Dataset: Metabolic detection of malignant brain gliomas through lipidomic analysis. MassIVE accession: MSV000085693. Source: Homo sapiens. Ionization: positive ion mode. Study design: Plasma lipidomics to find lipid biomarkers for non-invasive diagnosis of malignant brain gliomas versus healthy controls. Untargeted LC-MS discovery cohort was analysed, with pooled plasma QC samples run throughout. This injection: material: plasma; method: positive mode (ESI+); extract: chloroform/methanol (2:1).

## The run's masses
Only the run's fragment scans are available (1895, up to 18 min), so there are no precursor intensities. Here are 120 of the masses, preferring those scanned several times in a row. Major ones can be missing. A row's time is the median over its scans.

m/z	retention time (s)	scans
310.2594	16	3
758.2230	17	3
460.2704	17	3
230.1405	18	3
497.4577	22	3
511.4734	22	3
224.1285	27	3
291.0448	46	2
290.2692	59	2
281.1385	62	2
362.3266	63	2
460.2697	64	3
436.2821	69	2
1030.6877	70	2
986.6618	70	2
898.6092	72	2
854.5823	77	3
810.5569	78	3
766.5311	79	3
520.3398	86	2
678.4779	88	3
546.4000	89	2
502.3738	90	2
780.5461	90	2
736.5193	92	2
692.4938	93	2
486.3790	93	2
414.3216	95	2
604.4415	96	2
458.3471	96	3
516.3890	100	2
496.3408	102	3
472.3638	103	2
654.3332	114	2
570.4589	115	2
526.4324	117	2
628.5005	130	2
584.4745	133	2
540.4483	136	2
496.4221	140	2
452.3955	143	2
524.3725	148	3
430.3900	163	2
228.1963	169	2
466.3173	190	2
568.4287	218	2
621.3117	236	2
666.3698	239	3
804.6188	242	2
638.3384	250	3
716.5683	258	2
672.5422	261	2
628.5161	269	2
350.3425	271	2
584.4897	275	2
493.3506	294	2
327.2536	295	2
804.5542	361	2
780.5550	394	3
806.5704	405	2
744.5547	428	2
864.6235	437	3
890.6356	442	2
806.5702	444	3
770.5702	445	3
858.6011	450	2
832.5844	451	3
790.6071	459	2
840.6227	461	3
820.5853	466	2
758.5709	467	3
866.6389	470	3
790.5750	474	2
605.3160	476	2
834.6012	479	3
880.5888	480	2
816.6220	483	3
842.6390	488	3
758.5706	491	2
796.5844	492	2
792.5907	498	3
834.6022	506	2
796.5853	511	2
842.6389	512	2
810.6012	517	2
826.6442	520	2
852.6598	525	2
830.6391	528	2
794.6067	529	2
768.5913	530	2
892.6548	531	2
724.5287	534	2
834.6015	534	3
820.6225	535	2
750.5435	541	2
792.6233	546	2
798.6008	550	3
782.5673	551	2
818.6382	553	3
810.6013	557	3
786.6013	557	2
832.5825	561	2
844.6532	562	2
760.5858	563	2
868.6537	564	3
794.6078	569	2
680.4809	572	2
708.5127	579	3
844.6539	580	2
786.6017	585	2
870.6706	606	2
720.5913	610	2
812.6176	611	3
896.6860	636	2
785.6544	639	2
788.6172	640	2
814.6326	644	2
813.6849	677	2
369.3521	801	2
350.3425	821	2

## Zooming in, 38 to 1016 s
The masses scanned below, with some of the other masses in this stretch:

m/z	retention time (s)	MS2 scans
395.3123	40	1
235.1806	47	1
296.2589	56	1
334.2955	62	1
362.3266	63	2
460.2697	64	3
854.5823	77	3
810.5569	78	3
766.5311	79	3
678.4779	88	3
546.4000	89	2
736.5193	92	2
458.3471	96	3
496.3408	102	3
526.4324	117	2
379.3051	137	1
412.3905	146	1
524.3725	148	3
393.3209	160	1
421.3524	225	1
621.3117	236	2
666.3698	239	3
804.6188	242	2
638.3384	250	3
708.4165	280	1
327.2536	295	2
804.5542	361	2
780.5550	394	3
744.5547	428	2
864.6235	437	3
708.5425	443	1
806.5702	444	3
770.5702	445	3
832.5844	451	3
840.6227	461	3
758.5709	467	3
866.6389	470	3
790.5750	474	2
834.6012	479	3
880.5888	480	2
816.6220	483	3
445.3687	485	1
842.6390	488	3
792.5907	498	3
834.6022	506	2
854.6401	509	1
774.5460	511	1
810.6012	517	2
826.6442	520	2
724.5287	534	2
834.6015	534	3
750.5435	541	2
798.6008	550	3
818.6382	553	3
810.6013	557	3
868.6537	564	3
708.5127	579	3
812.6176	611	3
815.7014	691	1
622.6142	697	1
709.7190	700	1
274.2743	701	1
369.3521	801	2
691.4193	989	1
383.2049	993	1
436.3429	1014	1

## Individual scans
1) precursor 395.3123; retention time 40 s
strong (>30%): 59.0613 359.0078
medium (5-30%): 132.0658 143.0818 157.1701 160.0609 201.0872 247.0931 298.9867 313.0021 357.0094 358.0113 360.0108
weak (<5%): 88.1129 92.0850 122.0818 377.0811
The ion is C19H43N2O6+. This ion alone may not settle the call. (p = 0.96).
Peaks:
160.0609 C6H10NO4+
157.1701 C9H21N2+
143.0818 C6H11N2O2+
132.0658 C5H10NO3+
59.0613 C2H7N2+

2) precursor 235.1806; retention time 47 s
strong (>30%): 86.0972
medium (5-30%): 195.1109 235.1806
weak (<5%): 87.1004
C14H23N2O+; most likely C14H22N2O as [M+H]+. No structure assigned. (p = 0.98).
Peaks:
235.1806 precursor
86.0972 C5H12N+

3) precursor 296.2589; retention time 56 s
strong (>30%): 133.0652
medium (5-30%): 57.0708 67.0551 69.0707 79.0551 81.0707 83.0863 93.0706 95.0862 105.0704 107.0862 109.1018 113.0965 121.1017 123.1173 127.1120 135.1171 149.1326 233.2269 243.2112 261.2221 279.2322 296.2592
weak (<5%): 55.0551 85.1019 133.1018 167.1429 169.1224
The ion is C18H34NO2+. (p = 1.00).
Peaks:
296.2592 precursor
279.2322 C18H31O2+
261.2221 C18H29O+
243.2112 C18H27+
233.2269 C17H29+
169.1224 C10H17O2+
149.1326 C11H17+
135.1171 C10H15+
133.1018 C10H13+
133.0652 C9H9O+
127.1120 C8H15O+
123.1173 C9H15+
121.1017 C9H13+
113.0965 C7H13O+
109.1018 C8H13+
107.0862 C8H11+
105.0704 C8H9+
95.0862 C7H11+
93.0706 C7H9+
85.1019 C6H13+
83.0863 C6H11+
81.0707 C6H9+
79.0551 C6H7+
69.0707 C5H9+
67.0551 C5H7+
57.0708 C4H9+
55.0551 C4H7+

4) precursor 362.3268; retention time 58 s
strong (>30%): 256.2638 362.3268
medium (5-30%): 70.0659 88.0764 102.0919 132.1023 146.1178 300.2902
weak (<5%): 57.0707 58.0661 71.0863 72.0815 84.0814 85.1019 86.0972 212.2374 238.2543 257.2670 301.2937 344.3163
The ion is C20H44NO4+. (p = 1.00). Likely class: Organonitrogen compounds.
Peaks:
362.3268 precursor
344.3163 C20H42NO3+
300.2902 C18H38NO2+
256.2638 C16H34NO+
146.1178 C7H16NO2+
132.1023 C6H14NO2+
102.0919 C5H12NO+
88.0764 C4H10NO+
86.0972 C5H12N+
71.0863 C5H11+
70.0659 C4H8N+
57.0707 C4H9+

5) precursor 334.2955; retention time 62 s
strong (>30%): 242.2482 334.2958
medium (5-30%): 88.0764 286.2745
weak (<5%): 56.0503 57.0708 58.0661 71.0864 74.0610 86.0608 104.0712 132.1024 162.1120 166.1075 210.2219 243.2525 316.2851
The ion is C18H40NO4+. (p = 0.99). Likely class: Organonitrogen compounds.
Peaks:
334.2958 precursor
316.2851 C18H38NO3+
286.2745 C17H36NO2+
242.2482 C15H32NO+
166.1075 C6H16NO4+
132.1024 C6H14NO2+
104.0712 C4H10NO2+
88.0764 C4H10NO+
86.0608 C4H8NO+
74.0610 C3H8NO+
71.0864 C5H11+
58.0661 C3H8N+
57.0708 C4H9+
56.0503 C3H6N+

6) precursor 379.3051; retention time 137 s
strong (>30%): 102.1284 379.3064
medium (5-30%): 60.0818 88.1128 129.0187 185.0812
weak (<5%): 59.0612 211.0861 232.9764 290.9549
Fragments with one fitting formula: 102.1284 C6H16N+, 88.1128 C5H14N+, 60.0818 C3H10N+. No formula scored well. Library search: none.

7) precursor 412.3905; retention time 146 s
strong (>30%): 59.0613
Fragments with one fitting formula: 59.0613 C2H7N2+. Formula candidates: C24H50N3O2+, score 0.76. Top candidate: [M+H]+ of C24H49N3O2. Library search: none.

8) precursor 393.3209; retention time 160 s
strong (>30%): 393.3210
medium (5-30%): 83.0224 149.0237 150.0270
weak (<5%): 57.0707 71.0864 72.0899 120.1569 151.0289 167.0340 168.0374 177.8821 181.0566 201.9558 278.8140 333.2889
Tentative composition C20H42N4NaO2+. This ion alone may not settle the call.

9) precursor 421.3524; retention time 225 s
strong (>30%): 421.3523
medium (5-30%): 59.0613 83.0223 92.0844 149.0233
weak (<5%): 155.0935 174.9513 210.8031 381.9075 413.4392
Fragments with one fitting formula: 155.0935 C6H11N4O+, 59.0613 C2H7N2+. No formula scored well. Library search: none.

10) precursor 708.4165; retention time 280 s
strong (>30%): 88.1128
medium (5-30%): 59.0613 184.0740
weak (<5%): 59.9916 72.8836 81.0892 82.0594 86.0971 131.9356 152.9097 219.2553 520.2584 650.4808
Fragments with one fitting formula: 88.1128 C5H14N+, 59.0613 C2H7N2+. No formula scored well. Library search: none.

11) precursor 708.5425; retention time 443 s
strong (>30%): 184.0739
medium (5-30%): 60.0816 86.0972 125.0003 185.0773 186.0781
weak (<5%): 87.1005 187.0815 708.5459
Fragments with one fitting formula: 86.0972 C5H12N+, 60.0816 C3H10N+. No formula scored well. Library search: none.

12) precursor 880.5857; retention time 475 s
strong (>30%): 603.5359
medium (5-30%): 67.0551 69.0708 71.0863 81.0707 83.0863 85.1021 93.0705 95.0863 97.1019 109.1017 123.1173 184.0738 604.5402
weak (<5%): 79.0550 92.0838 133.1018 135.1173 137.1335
Fragments with one fitting formula: 123.1173 C9H15+, 109.1017 C8H13+, 97.1019 C7H13+, 95.0863 C7H11+, 93.0705 C7H9+, 85.1021 C6H13+, 83.0863 C6H11+, 81.0707 C6H9+, 71.0863 C5H11+, 69.0708 C5H9+, 67.0551 C5H7+. No formula scored well. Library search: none.

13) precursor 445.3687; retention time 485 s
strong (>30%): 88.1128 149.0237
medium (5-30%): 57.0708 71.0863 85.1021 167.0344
Fragments with one fitting formula: 88.1128 C5H14N+, 85.1021 C6H13+, 71.0863 C5H11+, 57.0708 C4H9+. No formula scored well. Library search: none.

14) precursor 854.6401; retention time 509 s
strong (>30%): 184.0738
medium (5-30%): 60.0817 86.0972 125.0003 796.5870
Fragments with one fitting formula: 86.0972 C5H12N+, 60.0817 C3H10N+. No formula scored well. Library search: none.

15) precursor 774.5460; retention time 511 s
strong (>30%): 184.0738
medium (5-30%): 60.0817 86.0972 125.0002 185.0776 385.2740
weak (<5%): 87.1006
Tentative composition C45H77NO7P+. (p = 0.84). Likely class: Glycerophospholipids. A better scan would help confirm this.
Peaks:
385.2740 C18H42O6P+
184.0738 C5H15NO4P+
125.0002 C2H6O4P+
86.0972 C5H12N+
60.0817 C3H10N+

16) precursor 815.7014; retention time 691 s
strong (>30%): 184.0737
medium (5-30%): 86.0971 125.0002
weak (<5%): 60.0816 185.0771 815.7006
[M+H]+ of SM 42:1;O2, C47H95N2O6P (rule-based lipid annotation).
Peaks:
815.7006 precursor
184.0737 C5H15NO4P+
125.0002 C2H6O4P+
86.0971 C5H12N+

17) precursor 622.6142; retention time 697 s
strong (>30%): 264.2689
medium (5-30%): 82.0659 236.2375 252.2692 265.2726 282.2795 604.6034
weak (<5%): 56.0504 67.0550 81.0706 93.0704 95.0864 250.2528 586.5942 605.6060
[M+H]+ of Cer 18:1;O2/22:0, C40H79NO3 (rule-based lipid annotation).
Peaks:
604.6034 C40H78NO2+
586.5942 C40H76NO+
282.2795 C18H36NO+
264.2689 C18H34N+
252.2692 C17H34N+
82.0659 C5H8N+

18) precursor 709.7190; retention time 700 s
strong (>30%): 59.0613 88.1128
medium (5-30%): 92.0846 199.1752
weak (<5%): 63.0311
Fragments with one fitting formula: 88.1128 C5H14N+, 59.0613 C2H7N2+. Formula candidates: C45H93N2O3+, score 0.20. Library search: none.

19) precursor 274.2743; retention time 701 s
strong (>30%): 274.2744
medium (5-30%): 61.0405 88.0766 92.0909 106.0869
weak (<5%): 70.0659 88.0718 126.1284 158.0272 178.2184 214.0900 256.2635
The ion is C16H36NO2+. (p = 1.00).
Peaks:
274.2744 precursor
126.1284 C8H16N+
106.0869 C4H12NO2+
88.0766 C4H10NO+
70.0659 C4H8N+

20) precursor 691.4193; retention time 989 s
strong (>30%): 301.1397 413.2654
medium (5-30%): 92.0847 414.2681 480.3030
Tentative composition C40H60NaO8+. A better scan would help confirm this.

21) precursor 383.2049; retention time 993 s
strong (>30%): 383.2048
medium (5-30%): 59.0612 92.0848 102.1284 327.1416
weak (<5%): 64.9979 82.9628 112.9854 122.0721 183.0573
Tentative composition C18H32NaO7+. A better scan would help confirm this.

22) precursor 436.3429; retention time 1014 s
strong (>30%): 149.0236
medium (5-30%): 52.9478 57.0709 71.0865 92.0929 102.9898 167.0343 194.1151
C26H46NO4+; most likely C26H42O4 as [M+NH4]+. No structure assigned. (p = 0.91). Likely class: Benzene and substituted derivatives.
Chance of each structure for C26H42O4 [M+NH4]+:
Dinonyl phthalate, CCCCCCCCCOC(=O)c1ccccc1C(=O)OCCCCCCCCC 0.11
Octyl decyl phthalate, CCCCCCCCCCOC(=O)c1ccccc1C(=O)OCCCCCCCC 0.05
1-O-heptyl 2-O-undecyl benzene-1,2-dicarboxylate, CCCCCCCCCCCOC(=O)c1ccccc1C(=O)OCCCCCCC 0.04
bis(2-ethylheptyl) benzene-1,2-dicarboxylate, CCCCCC(CC)COC(=O)c1ccccc1C(=O)OCC(CC)CCCCC 0.03
other 0.77
Peaks:
167.0343 C8H7O4+
149.0236 C8H5O3+
71.0865 C5H11+
57.0709 C4H9+

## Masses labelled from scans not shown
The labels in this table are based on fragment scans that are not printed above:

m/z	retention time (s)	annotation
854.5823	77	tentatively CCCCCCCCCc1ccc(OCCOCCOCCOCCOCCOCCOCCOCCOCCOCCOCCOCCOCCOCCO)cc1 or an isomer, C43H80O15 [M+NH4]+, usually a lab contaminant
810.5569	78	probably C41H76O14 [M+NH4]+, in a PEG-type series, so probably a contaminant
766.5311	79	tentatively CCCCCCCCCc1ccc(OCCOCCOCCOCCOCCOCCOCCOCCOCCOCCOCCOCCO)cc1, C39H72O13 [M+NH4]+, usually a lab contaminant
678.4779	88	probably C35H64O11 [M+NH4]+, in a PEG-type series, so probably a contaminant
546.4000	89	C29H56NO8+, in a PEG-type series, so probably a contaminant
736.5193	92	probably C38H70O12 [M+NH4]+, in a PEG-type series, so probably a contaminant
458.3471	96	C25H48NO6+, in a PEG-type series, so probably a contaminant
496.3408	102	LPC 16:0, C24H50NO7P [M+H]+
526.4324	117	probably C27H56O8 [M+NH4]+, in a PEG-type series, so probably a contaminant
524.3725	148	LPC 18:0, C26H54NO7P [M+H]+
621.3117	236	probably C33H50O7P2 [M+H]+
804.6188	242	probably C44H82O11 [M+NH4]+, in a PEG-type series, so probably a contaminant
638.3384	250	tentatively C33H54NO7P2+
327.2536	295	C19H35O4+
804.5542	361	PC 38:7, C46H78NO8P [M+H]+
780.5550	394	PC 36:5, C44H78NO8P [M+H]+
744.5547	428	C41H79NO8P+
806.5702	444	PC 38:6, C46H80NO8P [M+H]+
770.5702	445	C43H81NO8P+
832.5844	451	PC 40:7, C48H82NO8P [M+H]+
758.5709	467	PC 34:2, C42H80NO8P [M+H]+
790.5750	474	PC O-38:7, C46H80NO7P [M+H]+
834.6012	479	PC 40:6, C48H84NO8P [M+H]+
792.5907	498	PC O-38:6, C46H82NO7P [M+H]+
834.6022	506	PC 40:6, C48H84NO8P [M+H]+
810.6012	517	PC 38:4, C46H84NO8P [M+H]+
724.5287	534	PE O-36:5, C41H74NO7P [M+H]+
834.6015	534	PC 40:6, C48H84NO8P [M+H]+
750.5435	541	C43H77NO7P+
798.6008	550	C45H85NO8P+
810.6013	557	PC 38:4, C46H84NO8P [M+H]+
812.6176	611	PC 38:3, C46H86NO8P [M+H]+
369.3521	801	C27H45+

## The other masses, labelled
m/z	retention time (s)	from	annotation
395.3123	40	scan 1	probably C19H43N2O6+
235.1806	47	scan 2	probably C14H22N2O [M+H]+
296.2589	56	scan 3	C18H34NO2+
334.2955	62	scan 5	C18H40NO4+
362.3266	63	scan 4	C20H44NO4+
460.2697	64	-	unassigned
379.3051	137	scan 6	unassigned
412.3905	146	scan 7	unassigned
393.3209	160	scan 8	tentatively C20H42N4NaO2+
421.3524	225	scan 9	unassigned
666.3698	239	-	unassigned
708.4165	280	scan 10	unassigned
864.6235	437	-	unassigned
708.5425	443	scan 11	unassigned
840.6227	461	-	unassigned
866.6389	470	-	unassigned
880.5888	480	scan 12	unassigned
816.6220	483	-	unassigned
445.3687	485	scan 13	unassigned
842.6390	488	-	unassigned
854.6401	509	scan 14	unassigned
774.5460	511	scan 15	tentatively C45H77NO7P+
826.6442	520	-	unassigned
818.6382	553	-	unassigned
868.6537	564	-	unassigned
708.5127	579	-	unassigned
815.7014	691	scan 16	SM 42:1;O2, C47H95N2O6P [M+H]+
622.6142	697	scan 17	Cer 18:1;O2/22:0, C40H79NO3 [M+H]+
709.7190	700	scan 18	unassigned
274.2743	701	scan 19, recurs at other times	C16H36NO2+ (perhaps background, or a peak's tail)
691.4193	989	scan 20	tentatively C40H60NaO8+
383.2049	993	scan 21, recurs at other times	tentatively C18H32NaO7+ (perhaps background, or a peak's tail)
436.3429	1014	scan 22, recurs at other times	probably C26H42O4 [M+NH4]+ (perhaps background, or a peak's tail)